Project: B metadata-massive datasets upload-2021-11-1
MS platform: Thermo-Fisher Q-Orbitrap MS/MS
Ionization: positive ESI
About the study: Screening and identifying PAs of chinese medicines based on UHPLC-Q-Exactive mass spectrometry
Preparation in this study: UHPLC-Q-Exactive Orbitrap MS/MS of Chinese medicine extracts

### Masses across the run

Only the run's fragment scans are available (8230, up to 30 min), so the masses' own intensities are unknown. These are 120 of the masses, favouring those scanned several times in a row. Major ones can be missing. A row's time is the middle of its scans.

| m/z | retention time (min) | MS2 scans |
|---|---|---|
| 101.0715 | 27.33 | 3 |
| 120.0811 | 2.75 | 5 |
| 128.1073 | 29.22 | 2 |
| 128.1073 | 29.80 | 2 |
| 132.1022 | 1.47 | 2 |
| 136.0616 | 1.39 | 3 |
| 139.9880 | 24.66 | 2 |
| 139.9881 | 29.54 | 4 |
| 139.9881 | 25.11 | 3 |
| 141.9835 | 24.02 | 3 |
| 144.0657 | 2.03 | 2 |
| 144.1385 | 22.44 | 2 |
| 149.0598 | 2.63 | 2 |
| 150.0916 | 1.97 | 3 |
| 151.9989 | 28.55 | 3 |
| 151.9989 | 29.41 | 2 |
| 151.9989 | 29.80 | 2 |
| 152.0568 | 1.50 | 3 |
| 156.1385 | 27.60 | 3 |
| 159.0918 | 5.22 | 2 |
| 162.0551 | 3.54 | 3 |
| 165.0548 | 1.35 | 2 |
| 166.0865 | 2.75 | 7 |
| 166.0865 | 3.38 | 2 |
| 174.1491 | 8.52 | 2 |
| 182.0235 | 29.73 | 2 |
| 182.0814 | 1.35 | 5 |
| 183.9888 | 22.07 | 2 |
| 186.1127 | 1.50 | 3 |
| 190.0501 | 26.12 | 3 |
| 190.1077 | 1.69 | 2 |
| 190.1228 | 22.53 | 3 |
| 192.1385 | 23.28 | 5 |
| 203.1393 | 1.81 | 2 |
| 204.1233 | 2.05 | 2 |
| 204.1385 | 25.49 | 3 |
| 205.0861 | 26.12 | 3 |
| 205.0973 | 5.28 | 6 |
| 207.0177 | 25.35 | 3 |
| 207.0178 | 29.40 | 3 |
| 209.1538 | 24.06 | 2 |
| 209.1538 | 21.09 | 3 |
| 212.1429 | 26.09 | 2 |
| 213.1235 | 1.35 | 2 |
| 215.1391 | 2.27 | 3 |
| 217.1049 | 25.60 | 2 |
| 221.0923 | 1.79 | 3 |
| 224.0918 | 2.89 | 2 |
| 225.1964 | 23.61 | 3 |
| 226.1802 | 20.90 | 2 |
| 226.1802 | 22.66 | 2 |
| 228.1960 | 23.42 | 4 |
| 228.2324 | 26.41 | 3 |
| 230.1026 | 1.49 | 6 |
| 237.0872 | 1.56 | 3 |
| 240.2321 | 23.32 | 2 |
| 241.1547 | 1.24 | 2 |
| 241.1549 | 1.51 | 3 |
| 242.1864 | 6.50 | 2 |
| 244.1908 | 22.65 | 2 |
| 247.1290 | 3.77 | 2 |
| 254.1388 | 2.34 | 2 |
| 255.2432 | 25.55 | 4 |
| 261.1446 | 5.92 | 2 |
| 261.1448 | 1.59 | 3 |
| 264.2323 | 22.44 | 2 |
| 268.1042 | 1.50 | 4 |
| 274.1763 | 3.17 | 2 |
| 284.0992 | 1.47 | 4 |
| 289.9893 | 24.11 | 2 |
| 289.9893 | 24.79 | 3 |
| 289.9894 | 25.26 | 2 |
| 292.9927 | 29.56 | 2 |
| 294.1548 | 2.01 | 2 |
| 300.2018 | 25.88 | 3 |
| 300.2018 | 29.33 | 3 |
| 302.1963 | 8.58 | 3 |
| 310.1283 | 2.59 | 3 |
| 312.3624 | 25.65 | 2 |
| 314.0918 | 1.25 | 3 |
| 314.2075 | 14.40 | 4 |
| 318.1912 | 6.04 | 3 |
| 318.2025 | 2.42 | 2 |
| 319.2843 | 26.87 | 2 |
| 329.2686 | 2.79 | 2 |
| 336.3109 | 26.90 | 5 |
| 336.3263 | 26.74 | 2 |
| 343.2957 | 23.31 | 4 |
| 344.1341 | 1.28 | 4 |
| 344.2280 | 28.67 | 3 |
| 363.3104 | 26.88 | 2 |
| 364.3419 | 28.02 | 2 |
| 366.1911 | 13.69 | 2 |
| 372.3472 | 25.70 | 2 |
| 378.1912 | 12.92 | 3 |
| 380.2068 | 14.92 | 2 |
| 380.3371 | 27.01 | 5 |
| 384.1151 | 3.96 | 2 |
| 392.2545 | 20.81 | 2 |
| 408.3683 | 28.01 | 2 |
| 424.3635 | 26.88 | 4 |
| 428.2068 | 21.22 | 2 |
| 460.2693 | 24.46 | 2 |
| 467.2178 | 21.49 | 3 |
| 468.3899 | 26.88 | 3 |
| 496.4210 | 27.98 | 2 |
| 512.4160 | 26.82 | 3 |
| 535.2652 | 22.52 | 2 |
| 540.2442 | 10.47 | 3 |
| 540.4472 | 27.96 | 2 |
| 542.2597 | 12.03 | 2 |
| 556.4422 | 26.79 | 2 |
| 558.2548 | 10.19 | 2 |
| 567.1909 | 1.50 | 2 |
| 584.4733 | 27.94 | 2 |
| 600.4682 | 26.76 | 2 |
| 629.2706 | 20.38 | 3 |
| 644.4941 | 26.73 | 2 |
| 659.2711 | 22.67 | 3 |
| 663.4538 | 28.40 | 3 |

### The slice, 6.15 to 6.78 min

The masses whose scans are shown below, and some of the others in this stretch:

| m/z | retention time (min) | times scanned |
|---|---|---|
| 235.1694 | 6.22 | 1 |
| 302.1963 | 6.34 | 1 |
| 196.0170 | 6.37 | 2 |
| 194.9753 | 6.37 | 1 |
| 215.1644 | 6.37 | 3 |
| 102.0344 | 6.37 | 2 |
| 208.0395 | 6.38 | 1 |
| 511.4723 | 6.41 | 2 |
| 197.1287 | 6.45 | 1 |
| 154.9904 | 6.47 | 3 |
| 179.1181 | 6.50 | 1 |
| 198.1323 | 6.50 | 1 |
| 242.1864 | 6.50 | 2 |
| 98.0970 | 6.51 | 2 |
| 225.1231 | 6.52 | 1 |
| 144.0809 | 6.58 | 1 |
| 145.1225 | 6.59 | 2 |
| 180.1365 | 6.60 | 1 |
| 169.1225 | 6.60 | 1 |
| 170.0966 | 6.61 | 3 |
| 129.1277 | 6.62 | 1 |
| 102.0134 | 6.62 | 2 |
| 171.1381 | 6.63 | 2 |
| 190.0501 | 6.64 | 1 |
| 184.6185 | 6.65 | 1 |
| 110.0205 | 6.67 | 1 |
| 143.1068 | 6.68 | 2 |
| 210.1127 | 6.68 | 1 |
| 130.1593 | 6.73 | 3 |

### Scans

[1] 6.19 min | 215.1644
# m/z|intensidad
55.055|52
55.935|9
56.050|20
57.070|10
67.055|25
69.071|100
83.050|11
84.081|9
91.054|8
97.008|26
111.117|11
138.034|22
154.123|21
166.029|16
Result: The ion is C12H23O3+.
Peak assignments: 55.055 = C4H7+; 57.070 = C4H9+; 67.055 = C5H7+; 69.071 = C5H9+; 83.050 = C5H7O+; 91.054 = C7H7+; 111.117 = C8H15+

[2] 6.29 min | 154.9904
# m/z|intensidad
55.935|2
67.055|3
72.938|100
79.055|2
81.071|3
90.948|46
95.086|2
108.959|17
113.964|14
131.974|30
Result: Reads as inorganic or metal-containing ion.

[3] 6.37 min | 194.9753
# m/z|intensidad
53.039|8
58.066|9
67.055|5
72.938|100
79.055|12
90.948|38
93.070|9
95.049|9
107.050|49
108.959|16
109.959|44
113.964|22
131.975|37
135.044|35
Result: Formula: undetermined. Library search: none.

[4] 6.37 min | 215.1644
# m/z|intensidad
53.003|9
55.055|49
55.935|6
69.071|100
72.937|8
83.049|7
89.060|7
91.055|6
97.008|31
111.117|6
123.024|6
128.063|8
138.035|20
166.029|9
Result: The ion is C12H23O3+.
Peak assignments: 53.003 = C3HO+; 55.055 = C4H7+; 69.071 = C5H9+; 83.049 = C5H7O+; 91.055 = C7H7+; 111.117 = C8H15+

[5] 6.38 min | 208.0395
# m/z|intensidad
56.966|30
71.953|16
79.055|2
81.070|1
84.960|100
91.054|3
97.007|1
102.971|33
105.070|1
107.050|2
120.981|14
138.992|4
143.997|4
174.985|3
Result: Reads as inorganic or metal-containing ion.

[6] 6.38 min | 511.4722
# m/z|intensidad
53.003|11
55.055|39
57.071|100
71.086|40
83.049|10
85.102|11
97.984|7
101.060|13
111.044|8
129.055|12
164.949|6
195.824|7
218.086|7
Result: Tentative composition C32H63O4+.
Peak assignments: 53.003 = C3HO+; 55.055 = C4H7+; 57.071 = C4H9+; 71.086 = C5H11+; 83.049 = C5H7O+; 85.102 = C6H13+; 101.060 = C5H9O2+; 111.044 = C6H7O2+; 129.055 = C6H9O3+

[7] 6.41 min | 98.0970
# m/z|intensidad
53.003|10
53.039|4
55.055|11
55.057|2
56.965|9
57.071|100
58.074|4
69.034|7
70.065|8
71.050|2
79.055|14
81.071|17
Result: The ion is C6H12N+.
Peak assignments: 53.039 = C4H5+; 55.055 = C4H7+; 57.071 = C4H9+; 70.065 = C4H8N+; 81.071 = C6H9+

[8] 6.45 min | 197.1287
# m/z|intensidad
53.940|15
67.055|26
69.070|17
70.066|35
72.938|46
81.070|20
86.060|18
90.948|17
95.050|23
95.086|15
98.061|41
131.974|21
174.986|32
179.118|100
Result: The ion is C10H17N2O2+.
Ranked candidates for C10H18N2O3 [M+H-H2O]+: Dethiobiotin, CC1NC(=O)NC1CCCCCC(=O)O 26%; none of these 74%
Peak assignments: 67.055 = C5H7+; 69.070 = C5H9+; 70.066 = C4H8N+; 81.070 = C6H9+; 86.060 = C4H8NO+; 95.050 = C6H7O+; 95.086 = C7H11+; 98.061 = C5H8NO+; 179.118 = C10H15N2O+

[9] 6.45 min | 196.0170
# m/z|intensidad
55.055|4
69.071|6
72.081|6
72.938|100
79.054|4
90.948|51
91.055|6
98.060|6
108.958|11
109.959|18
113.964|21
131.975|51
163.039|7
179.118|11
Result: Reads as inorganic or metal-containing ion.

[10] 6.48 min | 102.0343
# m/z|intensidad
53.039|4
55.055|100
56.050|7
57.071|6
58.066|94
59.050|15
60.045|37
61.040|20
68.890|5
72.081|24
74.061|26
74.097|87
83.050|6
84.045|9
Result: Formula: undetermined. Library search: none.

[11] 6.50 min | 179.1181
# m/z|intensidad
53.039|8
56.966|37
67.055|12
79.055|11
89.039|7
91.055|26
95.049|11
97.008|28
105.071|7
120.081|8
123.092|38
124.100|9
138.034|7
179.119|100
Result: Tentative composition C10H15N2O+.
Peak assignments: 53.039 = C4H5+; 67.055 = C5H7+; 79.055 = C6H7+; 89.039 = C7H5+; 91.055 = C7H7+; 95.049 = C6H7O+; 105.071 = C8H9+; 120.081 = C8H10N+; 123.092 = C7H11N2+; 179.119 = precursor

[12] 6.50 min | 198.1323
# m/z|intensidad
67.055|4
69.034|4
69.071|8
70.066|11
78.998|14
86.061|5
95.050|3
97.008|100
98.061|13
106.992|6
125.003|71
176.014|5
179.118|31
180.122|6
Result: Formula: undetermined. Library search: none.

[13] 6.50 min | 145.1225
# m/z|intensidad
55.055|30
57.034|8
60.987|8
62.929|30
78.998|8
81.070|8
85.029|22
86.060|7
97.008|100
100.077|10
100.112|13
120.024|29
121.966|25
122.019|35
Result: The ion is C8H17O2+. Some main peaks are unassigned, so the spectrum may be mixed.

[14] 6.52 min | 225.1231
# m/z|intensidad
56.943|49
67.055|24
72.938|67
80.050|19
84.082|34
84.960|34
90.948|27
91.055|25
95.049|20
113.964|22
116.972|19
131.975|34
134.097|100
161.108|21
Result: Mass differences fit CH2O2 + H2O to 161.108. By mass alone: 161.108 C10H13N2+, 134.097 C9H12N+, 95.049 C6H7O+, 91.055 C7H7+, 80.050 C5H6N+. Often a marker: 91.055 (benzyl or tropylium); isomers are possible. Formula: undetermined. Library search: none.

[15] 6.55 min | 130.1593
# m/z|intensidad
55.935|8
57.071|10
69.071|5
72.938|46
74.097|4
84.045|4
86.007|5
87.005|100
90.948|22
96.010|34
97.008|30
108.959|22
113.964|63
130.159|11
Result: Tentative composition C8H20N+. This spectrum alone may not be enough to confirm it. Some main peaks are unassigned, so the spectrum may be mixed.

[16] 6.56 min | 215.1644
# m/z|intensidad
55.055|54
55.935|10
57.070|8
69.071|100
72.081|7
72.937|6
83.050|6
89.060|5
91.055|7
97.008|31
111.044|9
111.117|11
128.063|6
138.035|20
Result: The ion is C12H23O3+.
Peak assignments: 55.055 = C4H7+; 57.070 = C4H9+; 69.071 = C5H9+; 83.050 = C5H7O+; 91.055 = C7H7+; 111.044 = C6H7O2+; 111.117 = C8H15+

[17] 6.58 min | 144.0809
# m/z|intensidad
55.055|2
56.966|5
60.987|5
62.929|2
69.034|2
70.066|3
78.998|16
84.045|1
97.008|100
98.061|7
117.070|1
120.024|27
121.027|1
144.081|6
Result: Tentative composition C10H10N+. This spectrum alone may not be enough to confirm it. Some main peaks are unassigned, so the spectrum may be mixed.

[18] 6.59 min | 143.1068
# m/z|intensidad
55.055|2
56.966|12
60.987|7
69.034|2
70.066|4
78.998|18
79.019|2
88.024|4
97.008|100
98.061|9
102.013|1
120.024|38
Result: Tentative composition C8H15O2+. This spectrum alone may not be enough to confirm it. Some main peaks are unassigned, so the spectrum may be mixed.

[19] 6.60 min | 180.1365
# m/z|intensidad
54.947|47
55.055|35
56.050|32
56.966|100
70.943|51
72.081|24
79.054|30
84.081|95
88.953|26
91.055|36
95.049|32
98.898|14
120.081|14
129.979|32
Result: By mass alone: 120.081 C8H10N+, 95.049 C6H7O+, 84.081 C5H10N+, 72.081 C4H10N+, 56.050 C3H6N+, 55.055 C4H7+. Often a marker: 84.081 (lysine or pipecolate immonium); isomers are possible. Formula: undetermined. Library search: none.

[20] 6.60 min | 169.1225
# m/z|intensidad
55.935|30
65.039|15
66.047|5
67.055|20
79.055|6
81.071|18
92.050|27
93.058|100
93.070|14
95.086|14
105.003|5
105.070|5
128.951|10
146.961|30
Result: Likely formula C10H16O2 ([M+H]+, ion C10H17O2+). Some main peaks are unassigned, so the spectrum may be mixed.

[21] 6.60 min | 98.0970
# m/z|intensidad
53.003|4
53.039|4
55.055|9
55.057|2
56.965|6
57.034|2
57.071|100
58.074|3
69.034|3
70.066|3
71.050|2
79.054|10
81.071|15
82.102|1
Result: The ion is C6H12N+.
Peak assignments: 55.055 = C4H7+; 57.071 = C4H9+; 81.071 = C6H9+

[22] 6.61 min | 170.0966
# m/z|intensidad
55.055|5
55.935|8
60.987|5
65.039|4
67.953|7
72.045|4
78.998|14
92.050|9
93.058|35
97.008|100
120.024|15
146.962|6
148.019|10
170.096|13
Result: The ion is C12H12N+.

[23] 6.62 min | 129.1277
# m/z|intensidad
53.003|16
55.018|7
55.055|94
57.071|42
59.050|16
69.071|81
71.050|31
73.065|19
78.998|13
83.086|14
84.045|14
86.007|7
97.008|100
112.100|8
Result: Likely formula C8H16O ([M+H]+, ion C8H17O+).
Ranked candidates for C8H16O [M+H]+: CC(C)=CCCC(C)O 15%; 2-Ethylhexanal, CCCCC(C=O)CC 11%; 1-Octen-3-ol, C=CC(O)CCCCC 11%; 3,5-dimethylhex-1-en-3-ol, C=CC(C)(O)CC(C)C 5%; none of these 58%
Peak assignments: 55.055 = C4H7+; 57.071 = C4H9+; 59.050 = C3H7O+; 69.071 = C5H9+; 71.050 = C4H7O+; 73.065 = C4H9O+; 83.086 = C6H11+

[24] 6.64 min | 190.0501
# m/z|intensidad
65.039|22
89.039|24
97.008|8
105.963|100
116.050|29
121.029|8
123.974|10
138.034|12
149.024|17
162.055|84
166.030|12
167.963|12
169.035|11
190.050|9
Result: Likely formula C10H7NO3 ([M+H]+, ion C10H8NO3+).
Ranked candidates for C10H7NO3 [M+H]+: Kynurenic acid, O=C(O)c1cc(=O)c2ccccc2[nH]1 17%; none of these 83%
Peak assignments: 65.039 = C5H5+; 89.039 = C7H5+; 116.050 = C8H6N+; 121.029 = C7H5O2+; 149.024 = C8H5O3+; 162.055 = C9H8NO2+; 190.050 = precursor

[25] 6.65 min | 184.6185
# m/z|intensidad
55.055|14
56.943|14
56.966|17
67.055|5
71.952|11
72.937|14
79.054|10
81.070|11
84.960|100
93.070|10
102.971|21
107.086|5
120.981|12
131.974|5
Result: Formula: undetermined. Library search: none.

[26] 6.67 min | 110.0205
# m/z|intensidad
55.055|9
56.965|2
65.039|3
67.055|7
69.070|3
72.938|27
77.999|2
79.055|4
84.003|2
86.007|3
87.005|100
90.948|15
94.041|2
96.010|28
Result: Formula: undetermined. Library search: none.

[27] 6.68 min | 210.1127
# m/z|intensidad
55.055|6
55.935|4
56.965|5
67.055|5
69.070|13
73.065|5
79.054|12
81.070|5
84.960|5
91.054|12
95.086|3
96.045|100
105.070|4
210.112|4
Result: Tentative composition C11H16NO3+.
Ranked candidates for C11H15NO3 [M+H]+: 6-(4-oxo-1-pyridinyl)hexanoic acid, O=C(O)CCCCCn1ccc(=O)cc1 11%; 6-pyridin-3-yloxyhexanoic acid, O=C(O)CCCCCOc1cccnc1 5%; none of these 84%
Peak assignments: 55.055 = C4H7+; 67.055 = C5H7+; 69.070 = C5H9+; 73.065 = C4H9O+; 79.054 = C6H7+; 81.070 = C6H9+; 91.054 = C7H7+; 96.045 = C5H6NO+

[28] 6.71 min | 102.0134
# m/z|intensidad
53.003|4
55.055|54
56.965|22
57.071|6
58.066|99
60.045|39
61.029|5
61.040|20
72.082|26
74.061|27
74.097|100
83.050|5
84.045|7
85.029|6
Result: Formula: undetermined. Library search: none.

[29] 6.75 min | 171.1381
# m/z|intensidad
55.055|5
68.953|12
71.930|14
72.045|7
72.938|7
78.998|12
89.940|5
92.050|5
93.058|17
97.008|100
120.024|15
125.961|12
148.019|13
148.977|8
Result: Likely formula C10H18O2 ([M+H]+, ion C10H19O2+). Some main peaks are unassigned, so the spectrum may be mixed.

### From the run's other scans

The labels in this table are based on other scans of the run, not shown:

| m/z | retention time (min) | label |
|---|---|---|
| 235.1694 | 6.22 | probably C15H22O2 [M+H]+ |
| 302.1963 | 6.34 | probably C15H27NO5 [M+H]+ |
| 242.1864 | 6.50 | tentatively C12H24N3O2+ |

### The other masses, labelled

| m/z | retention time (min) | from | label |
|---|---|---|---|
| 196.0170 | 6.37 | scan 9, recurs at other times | probably an inorganic or metal-containing ion (perhaps background, or a peak's tail) |
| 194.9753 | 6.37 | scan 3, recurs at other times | unlabelled (perhaps background, or a peak's tail) |
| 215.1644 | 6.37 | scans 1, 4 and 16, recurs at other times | C12H23O3+ (perhaps background, or a peak's tail) |
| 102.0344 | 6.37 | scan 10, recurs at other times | unlabelled (perhaps background, or a peak's tail) |
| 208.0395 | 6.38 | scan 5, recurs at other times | probably an inorganic or metal-containing ion (perhaps background, or a peak's tail) |
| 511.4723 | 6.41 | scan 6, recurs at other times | tentatively C32H63O4+ (perhaps background, or a peak's tail) |
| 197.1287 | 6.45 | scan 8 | C10H17N2O2+ |
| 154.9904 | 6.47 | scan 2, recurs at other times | probably an inorganic or metal-containing ion (perhaps background, or a peak's tail) |
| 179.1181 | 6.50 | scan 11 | tentatively C10H15N2O+ |
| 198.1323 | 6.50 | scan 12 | unlabelled |
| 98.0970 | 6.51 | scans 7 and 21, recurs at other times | C6H12N+ (perhaps background, or a peak's tail) |
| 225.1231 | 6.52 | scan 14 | unlabelled |
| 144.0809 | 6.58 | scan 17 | tentatively C10H10N+ (the spectrum may be mixed) |
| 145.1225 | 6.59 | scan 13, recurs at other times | probably C8H17O2+ (the spectrum may be mixed) (perhaps background, or a peak's tail) |
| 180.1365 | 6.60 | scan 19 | unlabelled |
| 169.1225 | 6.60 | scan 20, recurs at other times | probably C10H16O2 [M+H]+ (the spectrum may be mixed) (perhaps background, or a peak's tail) |
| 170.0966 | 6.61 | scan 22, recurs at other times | probably C12H12N+ (perhaps background, or a peak's tail) |
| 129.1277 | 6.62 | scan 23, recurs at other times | probably C8H16O [M+H]+ (perhaps background, or a peak's tail) |
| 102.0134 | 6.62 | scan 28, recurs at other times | unlabelled (perhaps background, or a peak's tail) |
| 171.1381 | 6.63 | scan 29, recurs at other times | probably C10H18O2 [M+H]+ (the spectrum may be mixed) (perhaps background, or a peak's tail) |
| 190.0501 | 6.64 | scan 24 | probably C10H7NO3 [M+H]+ |
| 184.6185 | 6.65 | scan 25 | unlabelled |
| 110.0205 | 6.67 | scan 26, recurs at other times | unlabelled (perhaps background, or a peak's tail) |
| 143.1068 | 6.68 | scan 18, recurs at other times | tentatively C8H15O2+ (the spectrum may be mixed) (perhaps background, or a peak's tail) |
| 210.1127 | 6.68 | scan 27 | tentatively C11H16NO3+ |
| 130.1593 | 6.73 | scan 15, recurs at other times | tentatively C8H20N+ (the spectrum may be mixed) (perhaps background, or a peak's tail) |